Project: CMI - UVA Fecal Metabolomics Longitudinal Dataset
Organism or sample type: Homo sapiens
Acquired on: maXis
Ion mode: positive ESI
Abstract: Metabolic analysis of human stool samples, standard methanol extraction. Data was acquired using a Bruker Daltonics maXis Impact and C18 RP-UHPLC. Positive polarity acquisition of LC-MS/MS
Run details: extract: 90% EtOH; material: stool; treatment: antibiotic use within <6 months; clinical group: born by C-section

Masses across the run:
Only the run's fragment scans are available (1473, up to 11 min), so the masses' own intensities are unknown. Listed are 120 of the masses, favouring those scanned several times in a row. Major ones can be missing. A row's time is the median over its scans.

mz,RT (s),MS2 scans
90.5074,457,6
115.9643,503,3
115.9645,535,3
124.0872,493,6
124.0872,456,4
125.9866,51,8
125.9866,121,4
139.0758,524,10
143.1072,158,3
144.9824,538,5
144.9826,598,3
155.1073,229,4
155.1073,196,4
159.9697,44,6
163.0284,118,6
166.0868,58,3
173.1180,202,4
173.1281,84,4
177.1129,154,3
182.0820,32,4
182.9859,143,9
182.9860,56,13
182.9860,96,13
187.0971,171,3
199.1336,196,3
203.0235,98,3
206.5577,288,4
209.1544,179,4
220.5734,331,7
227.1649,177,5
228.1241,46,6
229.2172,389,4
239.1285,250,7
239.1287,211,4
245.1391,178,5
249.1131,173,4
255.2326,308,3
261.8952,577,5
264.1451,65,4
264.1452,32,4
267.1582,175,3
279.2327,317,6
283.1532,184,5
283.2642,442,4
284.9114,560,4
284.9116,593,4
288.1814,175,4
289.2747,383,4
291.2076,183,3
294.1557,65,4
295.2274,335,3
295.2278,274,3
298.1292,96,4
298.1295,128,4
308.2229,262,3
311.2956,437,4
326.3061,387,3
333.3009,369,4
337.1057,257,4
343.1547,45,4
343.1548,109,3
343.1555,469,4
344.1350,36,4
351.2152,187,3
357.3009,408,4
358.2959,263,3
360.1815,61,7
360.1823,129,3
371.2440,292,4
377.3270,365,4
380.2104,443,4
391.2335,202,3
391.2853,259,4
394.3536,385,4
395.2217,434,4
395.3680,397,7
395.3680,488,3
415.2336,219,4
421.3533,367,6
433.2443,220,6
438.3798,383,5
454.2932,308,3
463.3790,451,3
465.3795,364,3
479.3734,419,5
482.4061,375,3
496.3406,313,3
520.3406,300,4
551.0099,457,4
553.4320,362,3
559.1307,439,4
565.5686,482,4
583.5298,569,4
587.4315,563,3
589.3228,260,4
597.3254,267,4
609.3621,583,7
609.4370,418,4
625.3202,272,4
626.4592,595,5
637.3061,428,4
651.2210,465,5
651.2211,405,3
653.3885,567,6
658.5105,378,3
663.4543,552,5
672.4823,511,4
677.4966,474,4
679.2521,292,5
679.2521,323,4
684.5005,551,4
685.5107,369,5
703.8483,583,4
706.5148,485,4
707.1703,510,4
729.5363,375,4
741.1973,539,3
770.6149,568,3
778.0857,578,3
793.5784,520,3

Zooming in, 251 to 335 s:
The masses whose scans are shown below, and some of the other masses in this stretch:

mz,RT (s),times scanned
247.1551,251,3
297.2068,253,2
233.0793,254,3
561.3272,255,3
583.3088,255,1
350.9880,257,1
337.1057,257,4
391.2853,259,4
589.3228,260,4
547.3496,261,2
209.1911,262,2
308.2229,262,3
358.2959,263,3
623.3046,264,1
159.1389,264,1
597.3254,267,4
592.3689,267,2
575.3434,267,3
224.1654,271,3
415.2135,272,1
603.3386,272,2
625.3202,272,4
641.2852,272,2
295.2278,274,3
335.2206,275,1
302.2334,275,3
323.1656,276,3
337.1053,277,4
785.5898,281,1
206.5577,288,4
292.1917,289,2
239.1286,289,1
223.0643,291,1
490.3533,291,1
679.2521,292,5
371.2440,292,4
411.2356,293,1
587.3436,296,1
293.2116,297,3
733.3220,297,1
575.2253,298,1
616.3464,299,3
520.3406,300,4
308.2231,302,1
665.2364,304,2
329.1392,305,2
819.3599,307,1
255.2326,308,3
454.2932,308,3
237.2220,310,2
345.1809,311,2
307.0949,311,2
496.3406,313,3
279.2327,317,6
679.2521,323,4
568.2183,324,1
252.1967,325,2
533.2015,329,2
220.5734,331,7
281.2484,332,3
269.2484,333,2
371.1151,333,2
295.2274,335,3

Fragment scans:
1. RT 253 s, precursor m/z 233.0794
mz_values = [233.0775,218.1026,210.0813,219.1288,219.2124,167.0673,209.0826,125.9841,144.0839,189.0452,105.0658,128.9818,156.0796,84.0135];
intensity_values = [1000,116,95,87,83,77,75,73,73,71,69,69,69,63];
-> Tentative composition C11H14NaO4+. This scan alone may not settle the call.

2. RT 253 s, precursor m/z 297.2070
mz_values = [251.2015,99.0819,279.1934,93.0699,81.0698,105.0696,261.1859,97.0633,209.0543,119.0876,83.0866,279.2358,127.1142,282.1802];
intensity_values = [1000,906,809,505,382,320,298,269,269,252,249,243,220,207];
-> The ion is C17H29O4+.

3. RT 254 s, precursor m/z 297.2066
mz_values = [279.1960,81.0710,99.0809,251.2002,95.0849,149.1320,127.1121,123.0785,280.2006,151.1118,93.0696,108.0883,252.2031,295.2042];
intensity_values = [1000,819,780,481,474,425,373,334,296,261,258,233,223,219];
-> Peaks explained: 279.1960 C17H27O3+, 251.2002 C16H27O2+, 99.0809 C6H11O+, 81.0710 C6H9+. The ion is C17H29O4+. Some main peaks are unassigned, so the spectrum may be mixed.

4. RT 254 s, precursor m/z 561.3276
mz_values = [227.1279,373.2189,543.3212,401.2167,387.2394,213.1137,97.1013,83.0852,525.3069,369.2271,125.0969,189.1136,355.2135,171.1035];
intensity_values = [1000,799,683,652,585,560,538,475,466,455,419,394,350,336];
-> Tentative composition C28H49O11+.

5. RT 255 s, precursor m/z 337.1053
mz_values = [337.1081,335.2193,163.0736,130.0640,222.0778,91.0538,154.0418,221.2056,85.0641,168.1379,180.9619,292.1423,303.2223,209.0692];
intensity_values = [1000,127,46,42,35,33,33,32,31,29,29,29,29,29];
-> Fragments with one fitting formula: 91.0538 C7H7+.

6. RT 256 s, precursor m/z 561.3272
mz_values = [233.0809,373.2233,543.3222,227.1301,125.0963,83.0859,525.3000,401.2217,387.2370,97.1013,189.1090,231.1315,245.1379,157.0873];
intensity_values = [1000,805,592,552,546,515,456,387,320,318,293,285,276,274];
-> The ion is C28H49O11+. This scan alone may not settle the call.

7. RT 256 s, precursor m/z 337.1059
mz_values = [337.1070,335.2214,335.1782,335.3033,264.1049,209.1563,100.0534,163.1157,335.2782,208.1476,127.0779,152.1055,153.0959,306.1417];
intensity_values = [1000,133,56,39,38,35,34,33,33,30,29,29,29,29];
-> Tentative composition C18H18NaO5+. Another ion of the same compound would help confirm this.

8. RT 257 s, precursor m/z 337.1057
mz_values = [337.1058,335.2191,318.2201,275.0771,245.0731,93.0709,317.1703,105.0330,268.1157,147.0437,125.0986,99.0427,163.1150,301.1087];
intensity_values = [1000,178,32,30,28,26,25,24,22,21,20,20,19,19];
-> Tentative composition C18H18NaO5+. Another ion of the same compound would help confirm this.

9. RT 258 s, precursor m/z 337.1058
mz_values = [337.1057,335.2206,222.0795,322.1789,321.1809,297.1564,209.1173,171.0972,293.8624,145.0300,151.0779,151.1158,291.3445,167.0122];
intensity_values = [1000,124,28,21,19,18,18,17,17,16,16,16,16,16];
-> Tentative composition C18H18NaO5+. Another ion of the same compound would help confirm this.

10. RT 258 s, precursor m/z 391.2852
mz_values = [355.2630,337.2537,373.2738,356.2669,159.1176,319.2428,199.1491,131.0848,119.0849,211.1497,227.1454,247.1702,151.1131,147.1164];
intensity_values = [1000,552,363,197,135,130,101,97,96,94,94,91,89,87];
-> Tentatively 3a,7k-chenodeoxy-cholic-acid, CC(CCC(=O)O)C1CCC2C3C(=O)CC4CC(O)CCC4(C)C3CCC12C or a related isomer (C24H38O4, [M+H]+). Confidence 0.64. Likely class: Steroids and steroid derivatives.
Candidates, with the chance of each: 3a,7k-chenodeoxy-cholic-acid, CC(CCC(=O)O)C1CCC2C3C(=O)CC4CC(O)CCC4(C)C3CCC12C as [M+H]+, p=0.29 | 3beta-Hydroxy-11-oxo-5beta-cholan-24-oic Acid, CC(CCC(=O)O)C1CCC2C3CCC4CC(O)CCC4(C)C3C(=O)CC12C as [M+H]+, p=0.09 | CC(CCC(=O)O)C1CCC2C3CC(=O)C4CC(O)CCC4(C)C3CCC12C as [M+H]+, p=0.08 | 6a,12a-Dihydroxylithocholic acid, CC(CCC(=O)O)C1CCC2C3CC(O)C4CC(O)CCC4(C)C3CC(O)C12C as [M+H-H2O]+, p=0.05 | CC(CCC(=O)O)C1CCC2C3CCC4CCCCC4(C)C3C(=O)C(O)C12C as [M+H]+, p=0.03 | none of these, p=0.46

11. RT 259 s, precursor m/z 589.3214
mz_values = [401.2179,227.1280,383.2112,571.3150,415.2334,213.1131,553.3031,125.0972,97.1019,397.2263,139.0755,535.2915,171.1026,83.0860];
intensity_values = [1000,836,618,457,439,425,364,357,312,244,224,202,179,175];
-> Assigned product ions: 571.3150 C29H47O11+, 415.2334 C21H35O8+, 401.2179 C20H33O8+, 227.1280 C12H19O4+. Tentative composition C29H49O12+.

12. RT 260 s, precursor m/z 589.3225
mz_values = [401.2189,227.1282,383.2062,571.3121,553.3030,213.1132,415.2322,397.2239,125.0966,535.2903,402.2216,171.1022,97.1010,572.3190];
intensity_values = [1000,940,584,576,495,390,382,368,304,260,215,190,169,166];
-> Tentative composition C29H49O12+.

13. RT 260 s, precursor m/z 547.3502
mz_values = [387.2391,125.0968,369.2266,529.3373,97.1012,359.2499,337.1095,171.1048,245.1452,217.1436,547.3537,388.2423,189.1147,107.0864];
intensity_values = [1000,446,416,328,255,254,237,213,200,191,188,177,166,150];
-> Tentative composition C28H51O10+.

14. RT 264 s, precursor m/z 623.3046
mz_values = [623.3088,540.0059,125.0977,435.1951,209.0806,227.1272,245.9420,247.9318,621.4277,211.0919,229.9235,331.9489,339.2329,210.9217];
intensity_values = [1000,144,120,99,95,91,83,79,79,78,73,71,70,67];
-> Tentative composition C30H48NaO12+. Another ion of the same compound would help confirm this.

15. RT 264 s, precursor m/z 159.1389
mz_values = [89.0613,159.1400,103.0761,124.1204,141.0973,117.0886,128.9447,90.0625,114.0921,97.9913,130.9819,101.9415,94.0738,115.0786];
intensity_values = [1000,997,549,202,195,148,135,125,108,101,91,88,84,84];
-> Neutral losses: C4H8 to 103.0761. Fragments with one fitting formula: 114.0921 C6H12NO+, 103.0761 C5H11O2+.

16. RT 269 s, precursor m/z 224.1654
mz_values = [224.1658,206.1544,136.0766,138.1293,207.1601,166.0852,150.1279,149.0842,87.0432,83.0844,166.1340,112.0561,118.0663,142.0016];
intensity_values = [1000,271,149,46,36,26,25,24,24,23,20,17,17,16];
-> The ion is C13H22NO2+. Confidence 0.97.

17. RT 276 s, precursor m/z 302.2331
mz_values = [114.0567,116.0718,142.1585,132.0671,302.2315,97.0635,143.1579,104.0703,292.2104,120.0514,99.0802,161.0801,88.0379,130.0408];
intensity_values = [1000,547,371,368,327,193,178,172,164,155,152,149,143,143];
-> Tentative composition C16H32NO4+. This scan alone may not settle the call. Some main peaks are unassigned, so the spectrum may be mixed.

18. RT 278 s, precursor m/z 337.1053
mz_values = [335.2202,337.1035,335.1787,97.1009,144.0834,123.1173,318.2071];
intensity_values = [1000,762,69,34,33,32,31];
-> Tentative composition C18H18NaO5+. Another ion of the same compound would help confirm this. Some main peaks are unassigned, so the spectrum may be mixed.

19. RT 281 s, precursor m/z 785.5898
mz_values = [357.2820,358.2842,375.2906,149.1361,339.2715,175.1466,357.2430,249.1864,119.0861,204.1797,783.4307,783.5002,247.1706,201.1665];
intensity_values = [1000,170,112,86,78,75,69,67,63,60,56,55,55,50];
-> The ion is C48H81O8+. This scan alone may not settle the call.

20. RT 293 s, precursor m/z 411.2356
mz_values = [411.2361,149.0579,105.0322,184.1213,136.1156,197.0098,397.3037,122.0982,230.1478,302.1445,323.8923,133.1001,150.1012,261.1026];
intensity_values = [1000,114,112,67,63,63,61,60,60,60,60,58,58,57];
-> Tentative composition C20H36NaO7+. Another ion of the same compound would help confirm this.

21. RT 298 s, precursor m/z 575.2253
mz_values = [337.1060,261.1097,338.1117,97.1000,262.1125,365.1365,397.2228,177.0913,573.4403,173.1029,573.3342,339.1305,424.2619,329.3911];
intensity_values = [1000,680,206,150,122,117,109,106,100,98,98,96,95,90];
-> Fragments with one fitting formula: 173.1029 C6H13N4O2+.

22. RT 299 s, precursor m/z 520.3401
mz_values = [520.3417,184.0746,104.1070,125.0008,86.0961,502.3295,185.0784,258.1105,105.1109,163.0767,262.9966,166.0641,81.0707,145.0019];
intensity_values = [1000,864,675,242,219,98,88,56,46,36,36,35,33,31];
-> lysophosphatidylcholine; LPC 18:2; C26H50NO7P; [M+H]+.

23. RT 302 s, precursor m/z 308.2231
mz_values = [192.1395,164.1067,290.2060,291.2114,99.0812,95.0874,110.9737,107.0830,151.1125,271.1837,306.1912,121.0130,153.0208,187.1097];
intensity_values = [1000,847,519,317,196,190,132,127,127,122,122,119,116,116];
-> Peaks explained: 192.1395 C12H18NO+, 164.1067 C10H14NO+, 99.0812 C6H11O+. Tentative composition C18H30NO3+.

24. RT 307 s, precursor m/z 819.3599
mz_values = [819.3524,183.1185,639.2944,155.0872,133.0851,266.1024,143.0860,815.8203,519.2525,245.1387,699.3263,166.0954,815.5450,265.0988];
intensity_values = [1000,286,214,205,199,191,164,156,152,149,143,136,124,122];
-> Neutral losses: C6H12O6 to 639.2944. Fragments with one fitting formula: 143.0860 C11H11+.

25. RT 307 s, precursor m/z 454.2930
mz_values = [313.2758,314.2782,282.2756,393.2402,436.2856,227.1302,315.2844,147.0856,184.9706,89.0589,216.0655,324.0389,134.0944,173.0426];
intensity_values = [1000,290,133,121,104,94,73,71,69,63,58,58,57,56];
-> Fragments are those of a lysophosphatidylethanolamine. Mass fits LPE 16:0, C21H44NO7P, as [M+H]+.

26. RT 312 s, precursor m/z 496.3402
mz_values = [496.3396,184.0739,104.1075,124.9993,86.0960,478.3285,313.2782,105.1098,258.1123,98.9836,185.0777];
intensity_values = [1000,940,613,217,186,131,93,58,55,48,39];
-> [M+H]+ of LPC 16:0, C24H50NO7P (rule-based lipid annotation).

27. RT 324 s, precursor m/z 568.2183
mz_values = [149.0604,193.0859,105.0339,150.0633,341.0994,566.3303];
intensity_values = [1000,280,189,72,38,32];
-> Likely formula C30H30O10 ([M+NH4]+, ion C30H34NO10+). Confidence 0.97.
Candidates for C30H30O10 [M+NH4]+, with the chance of each: O=C(OCCOCCOC(=O)c1ccccc1C(=O)OCCOCCOC(=O)c1ccccc1)c1ccccc1 (in silico), p=0.19 | none of these, p=0.81

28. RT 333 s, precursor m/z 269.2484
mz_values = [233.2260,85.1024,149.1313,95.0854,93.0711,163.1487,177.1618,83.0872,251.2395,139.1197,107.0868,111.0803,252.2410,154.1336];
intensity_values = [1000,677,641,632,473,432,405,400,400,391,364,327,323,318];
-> The ion is C17H33O2+. Some main peaks are unassigned, so the spectrum may be mixed.

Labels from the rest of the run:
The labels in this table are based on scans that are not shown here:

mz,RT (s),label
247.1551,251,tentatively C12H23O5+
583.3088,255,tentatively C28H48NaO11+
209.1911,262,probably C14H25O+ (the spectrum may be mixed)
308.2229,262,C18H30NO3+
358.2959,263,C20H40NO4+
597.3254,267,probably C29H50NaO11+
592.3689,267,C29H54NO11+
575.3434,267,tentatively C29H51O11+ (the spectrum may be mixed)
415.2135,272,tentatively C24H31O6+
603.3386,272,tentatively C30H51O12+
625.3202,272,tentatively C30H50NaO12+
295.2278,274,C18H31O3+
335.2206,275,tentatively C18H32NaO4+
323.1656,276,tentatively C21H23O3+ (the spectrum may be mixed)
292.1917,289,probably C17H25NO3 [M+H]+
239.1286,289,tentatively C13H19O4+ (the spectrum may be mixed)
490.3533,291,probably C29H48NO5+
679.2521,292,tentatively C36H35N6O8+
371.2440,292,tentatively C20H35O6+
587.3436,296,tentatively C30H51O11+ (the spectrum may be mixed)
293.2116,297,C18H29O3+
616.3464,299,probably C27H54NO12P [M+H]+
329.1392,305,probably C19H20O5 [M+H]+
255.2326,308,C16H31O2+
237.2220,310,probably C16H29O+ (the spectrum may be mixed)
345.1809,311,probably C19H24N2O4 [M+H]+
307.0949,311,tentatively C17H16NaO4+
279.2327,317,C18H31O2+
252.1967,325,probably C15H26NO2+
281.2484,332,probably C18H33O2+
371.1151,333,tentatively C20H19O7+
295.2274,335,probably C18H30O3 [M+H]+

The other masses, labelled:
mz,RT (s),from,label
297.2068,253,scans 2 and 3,probably C17H29O4+
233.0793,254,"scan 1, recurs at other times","tentatively C11H14NaO4+ (perhaps background, or a peak's tail)"
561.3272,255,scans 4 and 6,tentatively C28H49O11+
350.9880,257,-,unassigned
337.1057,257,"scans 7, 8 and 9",tentatively C18H18NaO5+
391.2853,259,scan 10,"tentatively 3a,7k-chenodeoxy-cholic-acid or an isomer, C24H38O4 [M+H]+"
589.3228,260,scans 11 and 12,tentatively C29H49O12+
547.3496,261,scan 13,tentatively C28H51O10+
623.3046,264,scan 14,tentatively C30H48NaO12+
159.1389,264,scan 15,unassigned
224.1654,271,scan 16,C13H22NO2+
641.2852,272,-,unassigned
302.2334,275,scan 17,tentatively C16H32NO4+ (the spectrum may be mixed)
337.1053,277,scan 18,tentatively C18H18NaO5+ (the spectrum may be mixed)
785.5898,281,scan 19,probably C48H81O8+
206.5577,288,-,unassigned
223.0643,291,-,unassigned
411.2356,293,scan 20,tentatively C20H36NaO7+
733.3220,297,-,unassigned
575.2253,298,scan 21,unassigned
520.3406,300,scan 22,"LPC 18:2, C26H50NO7P [M+H]+"
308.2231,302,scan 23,tentatively C18H30NO3+
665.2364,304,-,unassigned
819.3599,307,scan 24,unassigned
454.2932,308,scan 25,"LPE 16:0, C21H44NO7P [M+H]+"
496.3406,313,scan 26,"LPC 16:0, C24H50NO7P [M+H]+"
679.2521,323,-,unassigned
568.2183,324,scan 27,probably C30H30O10 [M+NH4]+
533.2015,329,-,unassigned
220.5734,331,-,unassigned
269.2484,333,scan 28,probably C17H33O2+ (the spectrum may be mixed)